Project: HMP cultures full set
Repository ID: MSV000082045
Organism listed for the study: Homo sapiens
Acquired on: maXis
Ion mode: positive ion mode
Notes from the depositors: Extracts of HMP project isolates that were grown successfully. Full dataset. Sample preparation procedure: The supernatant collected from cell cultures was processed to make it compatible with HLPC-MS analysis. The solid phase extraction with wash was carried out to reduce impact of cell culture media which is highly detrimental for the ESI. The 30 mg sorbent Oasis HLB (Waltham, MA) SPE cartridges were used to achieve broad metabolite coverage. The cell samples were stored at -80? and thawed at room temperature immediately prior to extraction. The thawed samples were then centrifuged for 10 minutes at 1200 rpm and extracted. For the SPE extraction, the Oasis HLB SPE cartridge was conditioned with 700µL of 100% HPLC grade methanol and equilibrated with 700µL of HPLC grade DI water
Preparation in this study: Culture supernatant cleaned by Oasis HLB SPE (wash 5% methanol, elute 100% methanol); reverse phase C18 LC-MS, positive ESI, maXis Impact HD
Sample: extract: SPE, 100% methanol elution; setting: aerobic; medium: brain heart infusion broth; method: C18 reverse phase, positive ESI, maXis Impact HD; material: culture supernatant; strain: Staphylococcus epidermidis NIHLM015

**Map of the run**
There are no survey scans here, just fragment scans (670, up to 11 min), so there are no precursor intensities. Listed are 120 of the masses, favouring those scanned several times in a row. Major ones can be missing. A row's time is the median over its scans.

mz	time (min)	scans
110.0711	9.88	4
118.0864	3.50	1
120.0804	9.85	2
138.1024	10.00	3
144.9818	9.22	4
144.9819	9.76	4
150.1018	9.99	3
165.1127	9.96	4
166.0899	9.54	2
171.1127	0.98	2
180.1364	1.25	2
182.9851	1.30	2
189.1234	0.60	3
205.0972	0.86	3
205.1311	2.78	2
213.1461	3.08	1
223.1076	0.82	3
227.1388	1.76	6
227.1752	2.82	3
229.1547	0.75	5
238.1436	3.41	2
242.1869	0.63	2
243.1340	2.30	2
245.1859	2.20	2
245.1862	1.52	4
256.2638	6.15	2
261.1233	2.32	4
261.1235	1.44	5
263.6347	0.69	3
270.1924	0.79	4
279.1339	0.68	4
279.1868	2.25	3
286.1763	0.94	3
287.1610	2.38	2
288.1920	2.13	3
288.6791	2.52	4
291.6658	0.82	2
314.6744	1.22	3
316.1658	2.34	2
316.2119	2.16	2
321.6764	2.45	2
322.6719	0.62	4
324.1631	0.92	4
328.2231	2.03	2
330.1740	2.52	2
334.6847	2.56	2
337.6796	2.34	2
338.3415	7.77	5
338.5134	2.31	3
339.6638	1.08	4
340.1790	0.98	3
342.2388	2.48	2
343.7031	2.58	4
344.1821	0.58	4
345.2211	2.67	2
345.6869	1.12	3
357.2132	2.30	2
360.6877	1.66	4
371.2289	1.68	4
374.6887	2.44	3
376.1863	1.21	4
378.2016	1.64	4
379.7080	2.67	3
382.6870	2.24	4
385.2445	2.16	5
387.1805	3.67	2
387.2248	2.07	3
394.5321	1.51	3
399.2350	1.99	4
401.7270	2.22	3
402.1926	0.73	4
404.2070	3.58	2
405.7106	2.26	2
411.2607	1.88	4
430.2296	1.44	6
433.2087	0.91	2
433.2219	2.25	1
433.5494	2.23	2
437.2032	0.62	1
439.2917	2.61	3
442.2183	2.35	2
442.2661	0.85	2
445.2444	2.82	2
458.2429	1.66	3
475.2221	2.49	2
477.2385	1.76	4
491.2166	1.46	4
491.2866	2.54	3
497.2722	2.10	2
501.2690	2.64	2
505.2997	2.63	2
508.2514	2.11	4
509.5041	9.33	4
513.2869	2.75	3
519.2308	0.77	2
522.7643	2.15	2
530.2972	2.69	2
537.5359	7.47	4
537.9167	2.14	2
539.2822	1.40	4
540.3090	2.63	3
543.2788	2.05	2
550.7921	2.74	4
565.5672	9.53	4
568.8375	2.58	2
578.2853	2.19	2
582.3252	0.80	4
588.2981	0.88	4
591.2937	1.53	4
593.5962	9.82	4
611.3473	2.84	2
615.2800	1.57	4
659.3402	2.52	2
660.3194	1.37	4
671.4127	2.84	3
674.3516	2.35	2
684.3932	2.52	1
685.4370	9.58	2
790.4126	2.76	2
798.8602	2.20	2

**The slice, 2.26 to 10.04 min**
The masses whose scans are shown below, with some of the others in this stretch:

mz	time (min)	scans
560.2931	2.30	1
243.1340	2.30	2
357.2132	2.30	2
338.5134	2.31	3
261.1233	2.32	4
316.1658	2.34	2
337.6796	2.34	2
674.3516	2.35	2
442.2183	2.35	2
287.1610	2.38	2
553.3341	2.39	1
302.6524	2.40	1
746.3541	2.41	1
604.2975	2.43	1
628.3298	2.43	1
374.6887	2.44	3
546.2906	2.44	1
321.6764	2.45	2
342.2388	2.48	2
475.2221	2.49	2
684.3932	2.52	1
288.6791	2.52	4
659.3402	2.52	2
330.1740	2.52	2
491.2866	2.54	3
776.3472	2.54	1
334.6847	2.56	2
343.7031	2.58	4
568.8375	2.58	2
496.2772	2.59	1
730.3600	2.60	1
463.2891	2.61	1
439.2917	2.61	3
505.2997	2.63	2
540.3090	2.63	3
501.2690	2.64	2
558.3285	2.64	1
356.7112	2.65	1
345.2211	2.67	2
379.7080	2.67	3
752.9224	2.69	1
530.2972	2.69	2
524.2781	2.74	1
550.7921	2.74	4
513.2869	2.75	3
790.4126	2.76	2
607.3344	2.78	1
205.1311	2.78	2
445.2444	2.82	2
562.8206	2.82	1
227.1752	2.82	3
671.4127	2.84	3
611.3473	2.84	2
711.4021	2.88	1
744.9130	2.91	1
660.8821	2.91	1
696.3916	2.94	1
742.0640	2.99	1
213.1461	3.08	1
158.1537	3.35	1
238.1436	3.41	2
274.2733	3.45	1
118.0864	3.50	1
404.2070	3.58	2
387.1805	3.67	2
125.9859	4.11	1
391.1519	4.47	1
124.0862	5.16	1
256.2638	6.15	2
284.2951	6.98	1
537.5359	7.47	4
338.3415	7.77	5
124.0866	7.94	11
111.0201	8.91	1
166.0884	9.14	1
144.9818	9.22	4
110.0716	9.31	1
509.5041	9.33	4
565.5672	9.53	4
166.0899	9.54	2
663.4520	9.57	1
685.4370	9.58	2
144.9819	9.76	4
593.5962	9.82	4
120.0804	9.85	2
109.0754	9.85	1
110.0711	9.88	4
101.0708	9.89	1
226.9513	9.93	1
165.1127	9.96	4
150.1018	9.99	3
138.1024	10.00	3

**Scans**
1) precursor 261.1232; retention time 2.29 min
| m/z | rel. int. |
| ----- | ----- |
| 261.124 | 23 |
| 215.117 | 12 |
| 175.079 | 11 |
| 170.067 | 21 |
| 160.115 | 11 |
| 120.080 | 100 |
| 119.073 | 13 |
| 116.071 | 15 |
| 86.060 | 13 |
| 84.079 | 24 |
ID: C14H17N2O3+; most likely C14H16N2O3 as [M+H]+. No structure assigned. Confidence 0.85.
Possible structures for C14H16N2O3 [M+H]+ (probability):
- cyclo(Phe-4-Hyp), O=C1C(Cc2ccccc2)N=C(O)C2CC(O)CN12, p=0.14
- cyclo(-L-Phe-D-6-Hyp), O=C1C(Cc2ccccc2)N=C(O)C2(O)CCCN12, p=0.03
- none of these, p=0.83
Annotated peaks:
- 86.060 C4H8NO+ loss of C10H9NO2
- 116.071 C5H10NO2+ loss of C9H7NO
- 119.073 C8H9N+•
- 120.080 C8H10N+ loss of C6H7NO3
- 215.117 C13H15N2O+ loss of CH2O2
- 261.124 C14H17N2O3+ (precursor)

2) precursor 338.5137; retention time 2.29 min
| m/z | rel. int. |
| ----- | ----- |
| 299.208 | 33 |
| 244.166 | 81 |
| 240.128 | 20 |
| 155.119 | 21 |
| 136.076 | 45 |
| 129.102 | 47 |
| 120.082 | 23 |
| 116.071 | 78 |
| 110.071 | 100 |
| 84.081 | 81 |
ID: Fragments with one fitting formula: 136.076 C8H10NO+, 120.082 C8H10N+, 116.071 C5H10NO2+, 84.081 C5H10N+.

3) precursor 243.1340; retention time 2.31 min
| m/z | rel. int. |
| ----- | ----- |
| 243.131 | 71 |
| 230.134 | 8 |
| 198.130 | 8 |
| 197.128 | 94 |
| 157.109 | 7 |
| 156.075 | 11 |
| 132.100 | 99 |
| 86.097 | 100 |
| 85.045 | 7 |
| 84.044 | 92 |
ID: Losses from the precursor: CH2O2 to 197.128. Fragments with one fitting formula: 86.097 C5H12N+.

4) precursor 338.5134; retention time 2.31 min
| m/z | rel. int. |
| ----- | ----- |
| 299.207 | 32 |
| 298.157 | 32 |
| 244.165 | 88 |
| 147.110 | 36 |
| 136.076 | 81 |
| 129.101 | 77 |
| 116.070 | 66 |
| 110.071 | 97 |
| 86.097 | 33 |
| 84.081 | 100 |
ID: Fragments with one fitting formula: 116.070 C5H10NO2+, 86.097 C5H12N+, 84.081 C5H10N+.

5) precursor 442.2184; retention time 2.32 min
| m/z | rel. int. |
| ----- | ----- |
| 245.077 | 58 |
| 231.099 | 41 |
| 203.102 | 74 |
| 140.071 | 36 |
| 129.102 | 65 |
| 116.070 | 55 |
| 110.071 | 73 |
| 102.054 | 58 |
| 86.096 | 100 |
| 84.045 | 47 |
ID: Fragments with one fitting formula: 116.070 C5H10NO2+, 102.054 C4H8NO2+, 86.096 C5H12N+, 84.045 C4H6NO+. Candidate ion formulas, none certain: C20H32N3O8+, score 0.11.

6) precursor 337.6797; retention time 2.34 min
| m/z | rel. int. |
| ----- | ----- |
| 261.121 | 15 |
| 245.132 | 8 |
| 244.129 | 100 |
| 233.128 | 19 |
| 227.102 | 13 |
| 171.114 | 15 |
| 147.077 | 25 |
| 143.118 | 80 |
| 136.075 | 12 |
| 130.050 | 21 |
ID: Fragments with one fitting formula: 130.050 C5H8NO3+.

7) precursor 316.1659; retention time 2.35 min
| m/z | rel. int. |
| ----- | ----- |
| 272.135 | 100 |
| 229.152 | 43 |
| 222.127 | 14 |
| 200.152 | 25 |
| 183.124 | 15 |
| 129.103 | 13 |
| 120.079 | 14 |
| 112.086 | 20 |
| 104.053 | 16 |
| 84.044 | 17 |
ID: Fragments with one fitting formula: 129.103 C6H13N2O+, 84.044 C4H6NO+.

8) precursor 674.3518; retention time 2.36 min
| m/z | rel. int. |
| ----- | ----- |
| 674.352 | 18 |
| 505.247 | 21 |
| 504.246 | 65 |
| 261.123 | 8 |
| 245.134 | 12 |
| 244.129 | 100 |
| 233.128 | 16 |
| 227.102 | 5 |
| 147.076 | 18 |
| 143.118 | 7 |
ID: Tentatively CC(N)C(=O)NC(C(=O)N1CCCC1C(=O)NC(Cc1ccc(O)cc1)C(=O)N1CCCC1C(=O)NC(CCC(N)=O)C(=O)O)C(C)C or a related isomer (C32H47N7O9, [M+H]+). Confidence 0.51.
Annotated peaks:
- 143.118 C7H15N2O+
- 147.076 C5H11N2O3+
- 233.128 C13H17N2O2+
- 261.123 C14H17N2O3+
- 674.352 C32H48N7O9+ (precursor)

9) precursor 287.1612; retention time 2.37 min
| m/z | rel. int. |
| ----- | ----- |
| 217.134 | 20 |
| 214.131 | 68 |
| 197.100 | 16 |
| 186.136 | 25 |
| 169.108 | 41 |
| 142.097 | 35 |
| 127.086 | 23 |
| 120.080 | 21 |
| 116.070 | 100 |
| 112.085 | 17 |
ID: Fragments with one fitting formula: 116.070 C5H10NO2+.

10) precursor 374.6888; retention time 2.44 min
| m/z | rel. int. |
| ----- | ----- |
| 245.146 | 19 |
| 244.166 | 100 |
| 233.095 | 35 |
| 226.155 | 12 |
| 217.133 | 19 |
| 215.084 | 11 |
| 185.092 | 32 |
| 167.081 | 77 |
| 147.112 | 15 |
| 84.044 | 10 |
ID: Fragments with one fitting formula: 147.112 C6H15N2O2+.

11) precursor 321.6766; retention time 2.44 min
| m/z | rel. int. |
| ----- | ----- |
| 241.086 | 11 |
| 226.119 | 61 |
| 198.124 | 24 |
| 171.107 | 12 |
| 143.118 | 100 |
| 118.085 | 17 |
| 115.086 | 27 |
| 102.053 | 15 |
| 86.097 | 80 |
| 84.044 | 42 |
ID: Fragments with one fitting formula: 115.086 C5H11N2O+, 86.097 C5H12N+, 84.044 C4H6NO+.

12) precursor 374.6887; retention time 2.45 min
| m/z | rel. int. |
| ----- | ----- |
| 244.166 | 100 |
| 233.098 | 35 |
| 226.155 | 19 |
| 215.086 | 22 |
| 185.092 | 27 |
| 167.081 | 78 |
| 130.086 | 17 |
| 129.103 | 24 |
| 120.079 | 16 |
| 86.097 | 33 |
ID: Fragments with one fitting formula: 129.103 C6H13N2O+, 86.097 C5H12N+.

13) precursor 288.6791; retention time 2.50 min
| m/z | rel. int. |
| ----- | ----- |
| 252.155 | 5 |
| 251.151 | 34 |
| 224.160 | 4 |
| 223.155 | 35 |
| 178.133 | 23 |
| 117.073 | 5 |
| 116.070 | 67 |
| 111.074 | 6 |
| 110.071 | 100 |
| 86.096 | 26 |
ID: Fragments with one fitting formula: 86.096 C5H12N+.

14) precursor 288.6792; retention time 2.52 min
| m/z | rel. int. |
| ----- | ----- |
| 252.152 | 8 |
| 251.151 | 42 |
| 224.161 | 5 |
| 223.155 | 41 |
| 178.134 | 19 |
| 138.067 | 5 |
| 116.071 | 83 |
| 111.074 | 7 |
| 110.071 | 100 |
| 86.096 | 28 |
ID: Fragments with one fitting formula: 86.096 C5H12N+.

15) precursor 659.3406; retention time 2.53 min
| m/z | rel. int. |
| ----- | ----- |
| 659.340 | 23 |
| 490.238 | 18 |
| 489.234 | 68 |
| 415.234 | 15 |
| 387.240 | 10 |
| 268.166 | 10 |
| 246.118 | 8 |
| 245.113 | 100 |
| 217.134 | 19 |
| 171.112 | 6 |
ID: [M+H]+ of C32H46N6O9; probably CC(NC(=O)C(N)C(C)C)C(=O)N1CCCC1C(=O)NC(Cc1ccccc1)C(=O)N1CCCC1C(=O)NC(CCC(=O)O)C(=O)O or a near isomer. Confidence 0.79. Class: Carboxylic acids and derivatives.
Annotated peaks:
- 171.112 C8H15N2O2+
- 217.134 C13H17N2O+
- 268.166 C13H22N3O3+
- 659.340 C32H47N6O9+ (precursor)

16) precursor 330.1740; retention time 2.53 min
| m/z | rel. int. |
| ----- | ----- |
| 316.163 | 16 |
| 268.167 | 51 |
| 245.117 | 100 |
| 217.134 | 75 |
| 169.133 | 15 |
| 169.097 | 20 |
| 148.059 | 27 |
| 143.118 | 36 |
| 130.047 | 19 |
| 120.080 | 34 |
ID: Fragments with one fitting formula: 120.080 C8H10N+.

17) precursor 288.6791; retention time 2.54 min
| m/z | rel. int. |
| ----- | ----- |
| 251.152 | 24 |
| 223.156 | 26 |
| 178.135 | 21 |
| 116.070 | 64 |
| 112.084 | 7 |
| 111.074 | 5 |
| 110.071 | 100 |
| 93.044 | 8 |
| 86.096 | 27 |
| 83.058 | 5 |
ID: Fragments with one fitting formula: 86.096 C5H12N+.

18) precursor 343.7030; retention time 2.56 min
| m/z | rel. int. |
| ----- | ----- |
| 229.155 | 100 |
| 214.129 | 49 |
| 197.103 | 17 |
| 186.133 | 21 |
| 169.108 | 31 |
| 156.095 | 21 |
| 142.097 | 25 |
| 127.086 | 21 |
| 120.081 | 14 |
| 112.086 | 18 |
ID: Fragments with one fitting formula: 120.081 C8H10N+.

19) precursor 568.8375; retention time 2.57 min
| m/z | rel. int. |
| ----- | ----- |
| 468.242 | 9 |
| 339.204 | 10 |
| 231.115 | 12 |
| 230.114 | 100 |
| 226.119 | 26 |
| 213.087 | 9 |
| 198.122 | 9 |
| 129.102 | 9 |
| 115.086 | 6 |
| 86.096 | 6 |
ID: Fragments with one fitting formula: 115.086 C5H11N2O+, 86.096 C5H12N+.

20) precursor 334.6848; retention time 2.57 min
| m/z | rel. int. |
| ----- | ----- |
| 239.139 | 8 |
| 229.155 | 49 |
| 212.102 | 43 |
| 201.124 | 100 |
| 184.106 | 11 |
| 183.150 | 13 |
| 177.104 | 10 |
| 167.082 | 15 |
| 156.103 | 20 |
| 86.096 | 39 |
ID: Fragments with one fitting formula: 86.096 C5H12N+.

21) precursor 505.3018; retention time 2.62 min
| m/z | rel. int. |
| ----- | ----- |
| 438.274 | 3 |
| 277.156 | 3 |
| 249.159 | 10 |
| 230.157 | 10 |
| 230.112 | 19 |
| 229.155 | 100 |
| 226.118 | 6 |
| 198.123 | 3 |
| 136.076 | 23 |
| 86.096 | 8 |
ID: Tentative composition C26H41N4O6+. Confidence 0.89.
Annotated peaks:
- 86.096 C5H12N+
- 136.076 C8H10NO+
- 226.118 C10H16N3O3+
- 229.155 C11H21N2O3+
- 230.112 C9H16N3O4+
- 249.159 C14H21N2O2+

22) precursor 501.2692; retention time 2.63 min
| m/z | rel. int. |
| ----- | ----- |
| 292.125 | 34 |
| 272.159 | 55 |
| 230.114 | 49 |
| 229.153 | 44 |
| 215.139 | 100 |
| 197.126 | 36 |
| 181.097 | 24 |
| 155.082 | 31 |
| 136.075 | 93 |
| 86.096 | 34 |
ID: Fragments with one fitting formula: 86.096 C5H12N+.

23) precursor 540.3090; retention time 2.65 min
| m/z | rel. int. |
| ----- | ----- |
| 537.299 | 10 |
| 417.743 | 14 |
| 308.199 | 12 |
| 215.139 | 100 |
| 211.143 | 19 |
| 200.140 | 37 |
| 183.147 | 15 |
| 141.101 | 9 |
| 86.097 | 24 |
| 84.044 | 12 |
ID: Fragments with one fitting formula: 86.097 C5H12N+, 84.044 C4H6NO+.

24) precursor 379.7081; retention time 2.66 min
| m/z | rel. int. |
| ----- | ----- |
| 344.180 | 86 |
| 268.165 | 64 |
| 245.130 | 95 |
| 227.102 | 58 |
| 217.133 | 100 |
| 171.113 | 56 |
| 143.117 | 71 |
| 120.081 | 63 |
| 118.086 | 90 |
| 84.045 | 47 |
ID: Fragments with one fitting formula: 120.081 C8H10N+, 118.086 C5H12NO2+, 84.045 C4H6NO+.

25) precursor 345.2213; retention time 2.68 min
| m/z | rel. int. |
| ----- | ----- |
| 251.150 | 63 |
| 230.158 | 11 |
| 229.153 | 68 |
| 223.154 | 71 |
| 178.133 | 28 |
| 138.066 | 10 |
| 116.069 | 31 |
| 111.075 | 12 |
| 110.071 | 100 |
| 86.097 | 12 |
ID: Reads as magnesium adduct ion (MgC13H34N2O5Na+). Confidence 0.51.

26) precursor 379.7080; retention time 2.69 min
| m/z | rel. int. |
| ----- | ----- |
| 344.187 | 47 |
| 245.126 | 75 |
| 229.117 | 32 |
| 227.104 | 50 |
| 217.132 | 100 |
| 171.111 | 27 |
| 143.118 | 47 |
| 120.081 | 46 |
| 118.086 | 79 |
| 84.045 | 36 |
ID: Fragments with one fitting formula: 143.118 C7H15N2O+, 120.081 C8H10N+, 118.086 C5H12NO2+, 84.045 C4H6NO+.

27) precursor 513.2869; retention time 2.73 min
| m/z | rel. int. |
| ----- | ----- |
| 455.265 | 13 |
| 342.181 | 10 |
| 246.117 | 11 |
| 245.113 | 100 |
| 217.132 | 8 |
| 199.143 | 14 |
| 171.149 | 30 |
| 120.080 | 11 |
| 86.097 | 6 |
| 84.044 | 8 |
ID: Fragments with one fitting formula: 86.097 C5H12N+, 84.044 C4H6NO+.

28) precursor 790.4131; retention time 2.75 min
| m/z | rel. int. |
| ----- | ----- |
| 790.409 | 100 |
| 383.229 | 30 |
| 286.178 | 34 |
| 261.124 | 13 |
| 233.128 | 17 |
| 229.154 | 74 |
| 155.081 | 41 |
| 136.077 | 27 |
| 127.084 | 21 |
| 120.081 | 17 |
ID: [M+H]+ of C41H55N7O9; probably CCC(C)C(NC(=O)C1CCCN1C(=O)CNC(=O)C1CCCN1C(=O)C(Cc1ccccc1)NC(=O)C1CCCN1C(=O)C(N)Cc1ccc(O)cc1)C(=O)O or a near isomer. Confidence 0.70.
Annotated peaks:
- 120.081 C8H10N+
- 155.081 C7H11N2O2+
- 229.154 C11H21N2O3+
- 233.128 C13H17N2O2+
- 261.124 C14H17N2O3+
- 790.409 C41H56N7O9+ (precursor)

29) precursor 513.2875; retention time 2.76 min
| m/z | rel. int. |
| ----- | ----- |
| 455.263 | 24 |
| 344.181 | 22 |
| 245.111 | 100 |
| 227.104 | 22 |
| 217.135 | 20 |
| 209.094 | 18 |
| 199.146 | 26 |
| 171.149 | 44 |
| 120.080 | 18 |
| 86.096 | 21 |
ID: Fragments with one fitting formula: 86.096 C5H12N+.

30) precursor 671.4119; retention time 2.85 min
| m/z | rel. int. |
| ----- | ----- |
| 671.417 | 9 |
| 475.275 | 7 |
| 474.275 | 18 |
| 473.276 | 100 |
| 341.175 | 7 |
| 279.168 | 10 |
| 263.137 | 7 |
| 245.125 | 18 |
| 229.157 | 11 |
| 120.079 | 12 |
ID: C35H55N6O7+; most likely C35H54N6O7 as [M+H]+. No structure assigned. Confidence 0.71.
Possible structures for C35H54N6O7 [M+H]+ (probability):
- CC(C)CC(NC(=O)C(Cc1ccccc1)NC(=O)C1CCCN1C(=O)C1CCCN1C(=O)C(NC(=O)C(N)C(C)C)C(C)C)C(=O)O, p=0.20
- none of these, p=0.80
Annotated peaks:
- 245.125 C9H17N4O4+
- 473.276 C25H37N4O5+ loss of C10H18N2O2
- 671.417 C35H55N6O7+ (precursor)

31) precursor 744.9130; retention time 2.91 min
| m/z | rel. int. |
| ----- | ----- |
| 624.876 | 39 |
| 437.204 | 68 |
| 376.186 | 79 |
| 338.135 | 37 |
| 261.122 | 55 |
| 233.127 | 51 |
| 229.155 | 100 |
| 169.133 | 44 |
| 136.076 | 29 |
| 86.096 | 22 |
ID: Fragments with one fitting formula: 136.076 C8H10NO+, 86.096 C5H12N+.

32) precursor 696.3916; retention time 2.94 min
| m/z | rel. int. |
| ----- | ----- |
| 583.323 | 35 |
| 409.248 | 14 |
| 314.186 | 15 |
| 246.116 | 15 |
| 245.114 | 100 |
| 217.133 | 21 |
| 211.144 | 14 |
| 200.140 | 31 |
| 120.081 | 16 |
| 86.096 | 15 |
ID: Tentative composition C36H58NO12+. The call may need more than this one scan. Much of the strong signal is not assigned to this ion.

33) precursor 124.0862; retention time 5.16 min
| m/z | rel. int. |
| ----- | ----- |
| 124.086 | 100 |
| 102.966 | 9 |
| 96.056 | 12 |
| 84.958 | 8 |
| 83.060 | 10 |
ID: The ion is C6H10N3+. Confidence 0.98.
Annotated peaks:
- 83.060 C4H7N2+ loss of C2H3N
- 96.056 C4H6N3+ loss of C2H4
- 124.086 C6H10N3+ (precursor)

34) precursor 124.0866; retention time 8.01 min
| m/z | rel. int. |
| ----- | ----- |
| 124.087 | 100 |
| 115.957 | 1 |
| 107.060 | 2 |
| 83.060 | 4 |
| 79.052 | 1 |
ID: The ion is C6H10N3+. Confidence 1.00.
Annotated peaks:
- 83.060 C4H7N2+ loss of C2H3N
- 107.060 C6H7N2+ loss of NH3
- 124.087 C6H10N3+ (precursor)

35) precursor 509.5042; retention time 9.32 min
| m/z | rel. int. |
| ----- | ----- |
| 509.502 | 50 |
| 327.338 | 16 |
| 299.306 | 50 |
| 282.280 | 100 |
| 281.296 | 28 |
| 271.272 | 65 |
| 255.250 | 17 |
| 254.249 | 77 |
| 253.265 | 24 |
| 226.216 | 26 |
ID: C32H65N2O2+; most likely C32H64N2O2 as [M+H]+. No structure assigned. Confidence 0.94. Class: Fatty Acyls.
Possible structures for C32H64N2O2 [M+H]+ (probability):
- N-[2-(tetradecanoylamino)ethyl]hexadecanamide, CCCCCCCCCCCCCCCC(=O)NCCNC(=O)CCCCCCCCCCCCC, p=0.50
- none of these, p=0.50
Annotated peaks:
- 226.216 C14H28NO+
- 253.265 C16H33N2+
- 254.249 C16H32NO+
- 271.272 C16H35N2O+
- 281.296 C18H37N2+
- 282.280 C18H36NO+
- 299.306 C18H39N2O+
- 327.338 C20H43N2O+ loss of C12H22O
- 509.502 C32H65N2O2+ (precursor)

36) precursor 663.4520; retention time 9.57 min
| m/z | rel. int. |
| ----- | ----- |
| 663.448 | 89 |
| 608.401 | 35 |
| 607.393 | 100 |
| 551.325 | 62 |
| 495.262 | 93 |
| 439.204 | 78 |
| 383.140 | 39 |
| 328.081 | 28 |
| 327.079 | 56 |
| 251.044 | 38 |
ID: Tentative: Tris(2,4-di-tert-butylphenyl)phosphate (C42H63O4P, [M+H]+), CC(C)(C)c1ccc(OP(=O)(Oc2ccc(C(C)(C)C)cc2C(C)(C)C)Oc2ccc(C(C)(C)C)cc2C(C)(C)C)c(C(C)(C)C)c1, or a close isomer. Belongs to Organic acids and derivatives > Organic phosphoric acids and derivatives.
Annotated peaks:
- 383.140 C22H24O4P+
- 439.204 C26H32O4P+
- 551.325 C34H48O4P+ loss of C8H16
- 607.393 C38H56O4P+ loss of C4H8
- 608.401 C38H57O4P+•
- 663.448 C42H64O4P+ (precursor)

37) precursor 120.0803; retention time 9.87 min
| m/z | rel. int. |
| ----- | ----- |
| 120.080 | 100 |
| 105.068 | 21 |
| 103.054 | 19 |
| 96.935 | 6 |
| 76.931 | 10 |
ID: The ion is C8H10N+. This scan alone may not settle the call.

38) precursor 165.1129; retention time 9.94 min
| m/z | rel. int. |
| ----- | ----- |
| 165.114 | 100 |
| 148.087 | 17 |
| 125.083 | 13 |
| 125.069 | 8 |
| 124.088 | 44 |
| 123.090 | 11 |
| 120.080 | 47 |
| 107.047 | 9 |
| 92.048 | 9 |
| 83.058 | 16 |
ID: The ion is C8H13N4+.

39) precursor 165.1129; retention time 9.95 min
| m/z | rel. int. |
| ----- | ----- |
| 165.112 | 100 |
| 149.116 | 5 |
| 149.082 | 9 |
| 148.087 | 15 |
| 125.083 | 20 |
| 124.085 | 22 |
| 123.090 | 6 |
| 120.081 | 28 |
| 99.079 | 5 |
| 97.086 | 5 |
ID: The ion is C8H13N4+. This scan alone may not settle the call.

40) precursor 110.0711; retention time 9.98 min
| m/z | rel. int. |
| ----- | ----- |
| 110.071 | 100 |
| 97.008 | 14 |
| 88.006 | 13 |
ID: Tentative composition C5H8N3+. This scan alone may not settle the call.

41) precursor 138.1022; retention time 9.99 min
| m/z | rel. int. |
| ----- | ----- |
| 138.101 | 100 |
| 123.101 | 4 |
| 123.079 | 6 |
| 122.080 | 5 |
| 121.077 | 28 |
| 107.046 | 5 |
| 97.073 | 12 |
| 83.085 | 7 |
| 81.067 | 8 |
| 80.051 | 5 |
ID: The ion is C7H12N3+.

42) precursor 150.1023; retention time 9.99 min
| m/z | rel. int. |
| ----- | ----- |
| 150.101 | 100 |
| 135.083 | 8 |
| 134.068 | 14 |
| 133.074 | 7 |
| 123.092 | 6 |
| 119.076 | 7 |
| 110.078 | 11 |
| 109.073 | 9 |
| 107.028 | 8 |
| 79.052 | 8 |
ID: Tentative composition C8H12N3+.

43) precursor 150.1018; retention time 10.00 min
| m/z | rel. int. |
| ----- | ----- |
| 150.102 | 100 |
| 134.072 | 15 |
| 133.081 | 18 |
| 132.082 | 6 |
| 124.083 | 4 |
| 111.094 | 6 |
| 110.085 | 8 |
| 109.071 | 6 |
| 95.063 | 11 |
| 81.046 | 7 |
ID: The ion is C8H12N3+. This scan alone may not settle the call.

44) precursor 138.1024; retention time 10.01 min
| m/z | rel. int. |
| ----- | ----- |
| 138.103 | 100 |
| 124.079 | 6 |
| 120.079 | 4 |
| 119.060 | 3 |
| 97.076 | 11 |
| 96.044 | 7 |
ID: The ion is C7H12N3+.

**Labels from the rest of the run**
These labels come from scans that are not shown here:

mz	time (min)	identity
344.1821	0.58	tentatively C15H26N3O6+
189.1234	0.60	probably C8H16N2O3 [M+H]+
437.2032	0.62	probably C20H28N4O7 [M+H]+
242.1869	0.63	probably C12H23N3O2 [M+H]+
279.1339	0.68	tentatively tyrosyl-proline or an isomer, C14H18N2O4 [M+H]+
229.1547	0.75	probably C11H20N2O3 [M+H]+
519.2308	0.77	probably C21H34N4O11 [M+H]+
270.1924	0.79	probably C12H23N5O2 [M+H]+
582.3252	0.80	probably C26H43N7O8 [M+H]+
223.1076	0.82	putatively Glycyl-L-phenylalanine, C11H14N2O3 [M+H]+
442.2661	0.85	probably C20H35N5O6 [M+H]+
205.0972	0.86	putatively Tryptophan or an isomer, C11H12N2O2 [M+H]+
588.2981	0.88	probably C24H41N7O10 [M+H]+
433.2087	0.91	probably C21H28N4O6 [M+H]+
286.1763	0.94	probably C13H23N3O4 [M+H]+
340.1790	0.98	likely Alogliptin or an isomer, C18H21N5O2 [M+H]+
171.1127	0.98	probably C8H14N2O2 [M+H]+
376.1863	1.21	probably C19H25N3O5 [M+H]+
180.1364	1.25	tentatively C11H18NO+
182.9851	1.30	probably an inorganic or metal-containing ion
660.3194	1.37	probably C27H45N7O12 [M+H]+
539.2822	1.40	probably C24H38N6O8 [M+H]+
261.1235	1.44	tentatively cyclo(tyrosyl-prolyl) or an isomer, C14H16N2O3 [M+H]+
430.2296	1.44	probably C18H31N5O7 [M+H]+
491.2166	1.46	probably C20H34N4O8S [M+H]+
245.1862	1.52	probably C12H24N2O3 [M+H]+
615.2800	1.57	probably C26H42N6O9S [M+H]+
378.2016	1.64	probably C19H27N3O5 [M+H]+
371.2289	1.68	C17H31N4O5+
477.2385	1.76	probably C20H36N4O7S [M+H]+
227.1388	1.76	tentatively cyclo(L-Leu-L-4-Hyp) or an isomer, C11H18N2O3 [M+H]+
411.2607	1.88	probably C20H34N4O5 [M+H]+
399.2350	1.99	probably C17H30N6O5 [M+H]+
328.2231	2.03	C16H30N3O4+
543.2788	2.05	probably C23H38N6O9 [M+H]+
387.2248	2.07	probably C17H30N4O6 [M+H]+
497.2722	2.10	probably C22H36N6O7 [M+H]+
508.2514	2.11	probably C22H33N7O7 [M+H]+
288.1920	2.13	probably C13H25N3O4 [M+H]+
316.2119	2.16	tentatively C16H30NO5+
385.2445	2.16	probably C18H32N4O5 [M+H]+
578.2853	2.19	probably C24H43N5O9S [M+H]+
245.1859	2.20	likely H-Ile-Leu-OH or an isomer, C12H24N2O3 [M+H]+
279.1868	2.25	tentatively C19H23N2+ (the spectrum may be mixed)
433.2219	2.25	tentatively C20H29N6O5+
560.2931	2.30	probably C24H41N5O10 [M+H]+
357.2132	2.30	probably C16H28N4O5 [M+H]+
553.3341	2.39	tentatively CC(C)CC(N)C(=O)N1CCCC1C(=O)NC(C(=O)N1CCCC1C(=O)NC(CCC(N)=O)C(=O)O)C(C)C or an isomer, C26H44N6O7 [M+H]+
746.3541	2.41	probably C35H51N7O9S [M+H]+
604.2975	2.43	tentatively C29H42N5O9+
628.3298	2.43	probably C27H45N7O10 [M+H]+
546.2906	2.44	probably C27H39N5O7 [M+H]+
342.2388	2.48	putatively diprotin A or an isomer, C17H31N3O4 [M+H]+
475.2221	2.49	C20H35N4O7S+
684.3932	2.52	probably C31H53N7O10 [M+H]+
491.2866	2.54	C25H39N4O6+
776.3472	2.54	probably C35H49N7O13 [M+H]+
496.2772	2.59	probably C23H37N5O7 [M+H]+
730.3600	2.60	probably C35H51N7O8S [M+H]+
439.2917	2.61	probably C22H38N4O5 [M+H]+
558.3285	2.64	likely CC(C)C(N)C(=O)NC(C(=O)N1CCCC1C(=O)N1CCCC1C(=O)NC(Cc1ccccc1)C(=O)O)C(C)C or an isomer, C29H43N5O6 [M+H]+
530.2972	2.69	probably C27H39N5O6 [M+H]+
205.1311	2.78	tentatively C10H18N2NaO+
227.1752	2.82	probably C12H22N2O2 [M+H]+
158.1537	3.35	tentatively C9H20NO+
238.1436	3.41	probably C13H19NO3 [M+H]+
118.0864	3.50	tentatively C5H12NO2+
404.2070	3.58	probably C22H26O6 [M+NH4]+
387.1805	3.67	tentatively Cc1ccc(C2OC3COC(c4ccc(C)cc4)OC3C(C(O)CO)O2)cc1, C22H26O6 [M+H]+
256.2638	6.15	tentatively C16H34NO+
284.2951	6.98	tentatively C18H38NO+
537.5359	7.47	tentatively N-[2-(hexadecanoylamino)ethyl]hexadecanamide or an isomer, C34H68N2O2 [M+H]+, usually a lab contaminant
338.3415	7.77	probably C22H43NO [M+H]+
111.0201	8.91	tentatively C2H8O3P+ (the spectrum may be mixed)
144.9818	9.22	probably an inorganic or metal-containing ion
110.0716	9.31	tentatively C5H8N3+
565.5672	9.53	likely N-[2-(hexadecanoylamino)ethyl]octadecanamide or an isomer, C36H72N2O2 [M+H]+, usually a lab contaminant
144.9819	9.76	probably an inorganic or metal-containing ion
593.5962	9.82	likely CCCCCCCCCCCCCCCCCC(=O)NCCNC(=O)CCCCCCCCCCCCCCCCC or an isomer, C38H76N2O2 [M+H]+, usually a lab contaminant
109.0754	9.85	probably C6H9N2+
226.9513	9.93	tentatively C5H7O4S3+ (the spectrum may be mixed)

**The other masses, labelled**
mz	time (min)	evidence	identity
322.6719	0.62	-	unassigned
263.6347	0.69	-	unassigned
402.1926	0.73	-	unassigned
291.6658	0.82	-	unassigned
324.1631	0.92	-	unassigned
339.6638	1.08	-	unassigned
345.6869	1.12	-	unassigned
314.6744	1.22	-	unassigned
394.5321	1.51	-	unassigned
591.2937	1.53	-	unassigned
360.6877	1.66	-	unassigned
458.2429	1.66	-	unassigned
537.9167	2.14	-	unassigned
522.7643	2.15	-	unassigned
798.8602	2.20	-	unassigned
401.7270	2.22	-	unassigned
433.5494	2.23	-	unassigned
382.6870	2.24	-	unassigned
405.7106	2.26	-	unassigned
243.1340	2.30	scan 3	unassigned
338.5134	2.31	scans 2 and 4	unassigned
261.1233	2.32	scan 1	probably C14H16N2O3 [M+H]+
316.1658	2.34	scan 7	unassigned
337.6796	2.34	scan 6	unassigned
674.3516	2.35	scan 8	tentatively CC(N)C(=O)NC(C(=O)N1CCCC1C(=O)NC(Cc1ccc(O)cc1)C(=O)N1CCCC1C(=O)NC(CCC(N)=O)C(=O)O)C(C)C or an isomer, C32H47N7O9 [M+H]+
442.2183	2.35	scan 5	unassigned
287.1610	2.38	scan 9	unassigned
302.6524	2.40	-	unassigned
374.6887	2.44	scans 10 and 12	unassigned
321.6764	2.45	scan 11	unassigned
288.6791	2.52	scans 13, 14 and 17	unassigned
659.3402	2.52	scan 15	likely CC(NC(=O)C(N)C(C)C)C(=O)N1CCCC1C(=O)NC(Cc1ccccc1)C(=O)N1CCCC1C(=O)NC(CCC(=O)O)C(=O)O or an isomer, C32H46N6O9 [M+H]+
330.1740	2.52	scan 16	unassigned
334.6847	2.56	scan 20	unassigned
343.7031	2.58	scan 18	unassigned
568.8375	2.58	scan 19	unassigned
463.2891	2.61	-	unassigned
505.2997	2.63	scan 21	tentatively C26H41N4O6+
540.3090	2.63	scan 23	unassigned
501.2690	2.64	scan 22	unassigned
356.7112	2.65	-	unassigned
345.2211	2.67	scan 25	probably a magnesium adduct ion
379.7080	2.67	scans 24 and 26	unassigned
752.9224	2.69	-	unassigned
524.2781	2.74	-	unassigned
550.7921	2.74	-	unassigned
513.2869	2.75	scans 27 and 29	unassigned
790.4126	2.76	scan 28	likely CCC(C)C(NC(=O)C1CCCN1C(=O)CNC(=O)C1CCCN1C(=O)C(Cc1ccccc1)NC(=O)C1CCCN1C(=O)C(N)Cc1ccc(O)cc1)C(=O)O or an isomer, C41H55N7O9 [M+H]+
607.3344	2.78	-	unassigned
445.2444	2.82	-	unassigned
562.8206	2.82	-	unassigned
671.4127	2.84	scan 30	probably C35H54N6O7 [M+H]+
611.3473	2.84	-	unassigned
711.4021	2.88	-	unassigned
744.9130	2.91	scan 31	unassigned
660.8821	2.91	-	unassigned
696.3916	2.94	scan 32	tentatively C36H58NO12+ (the spectrum may be mixed)
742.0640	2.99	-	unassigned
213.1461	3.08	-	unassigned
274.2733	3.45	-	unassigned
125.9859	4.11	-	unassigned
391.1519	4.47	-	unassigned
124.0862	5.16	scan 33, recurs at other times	C6H10N3+ (perhaps background, or a peak's tail)
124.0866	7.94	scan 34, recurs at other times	C6H10N3+ (perhaps background, or a peak's tail)
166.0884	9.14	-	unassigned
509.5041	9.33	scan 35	probably C32H64N2O2 [M+H]+
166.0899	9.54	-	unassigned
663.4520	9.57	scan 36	tentatively Tris(2,4-di-tert-butylphenyl)phosphate or an isomer, C42H63O4P [M+H]+, usually a lab contaminant
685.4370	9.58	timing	probably [M+Na]+ of the molecule that gives 663.4520 (tentatively Tris(2,4-di-tert-butylphenyl)phosphate or an isomer), usually a lab contaminant
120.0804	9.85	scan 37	probably C8H10N+
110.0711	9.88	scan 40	tentatively C5H8N3+
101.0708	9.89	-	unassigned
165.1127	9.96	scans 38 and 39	probably C8H13N4+
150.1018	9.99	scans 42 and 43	tentatively C8H12N3+
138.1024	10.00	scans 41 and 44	probably C7H12N3+

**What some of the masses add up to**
- At 9.57 min, 2 masses probably come from one molecule, tentatively Tris(2,4-di-tert-butylphenyl)phosphate or an isomer (C42H63O4P), usually a lab contaminant: 663.4520 [M+H]+ and 685.4370 [M+Na]+.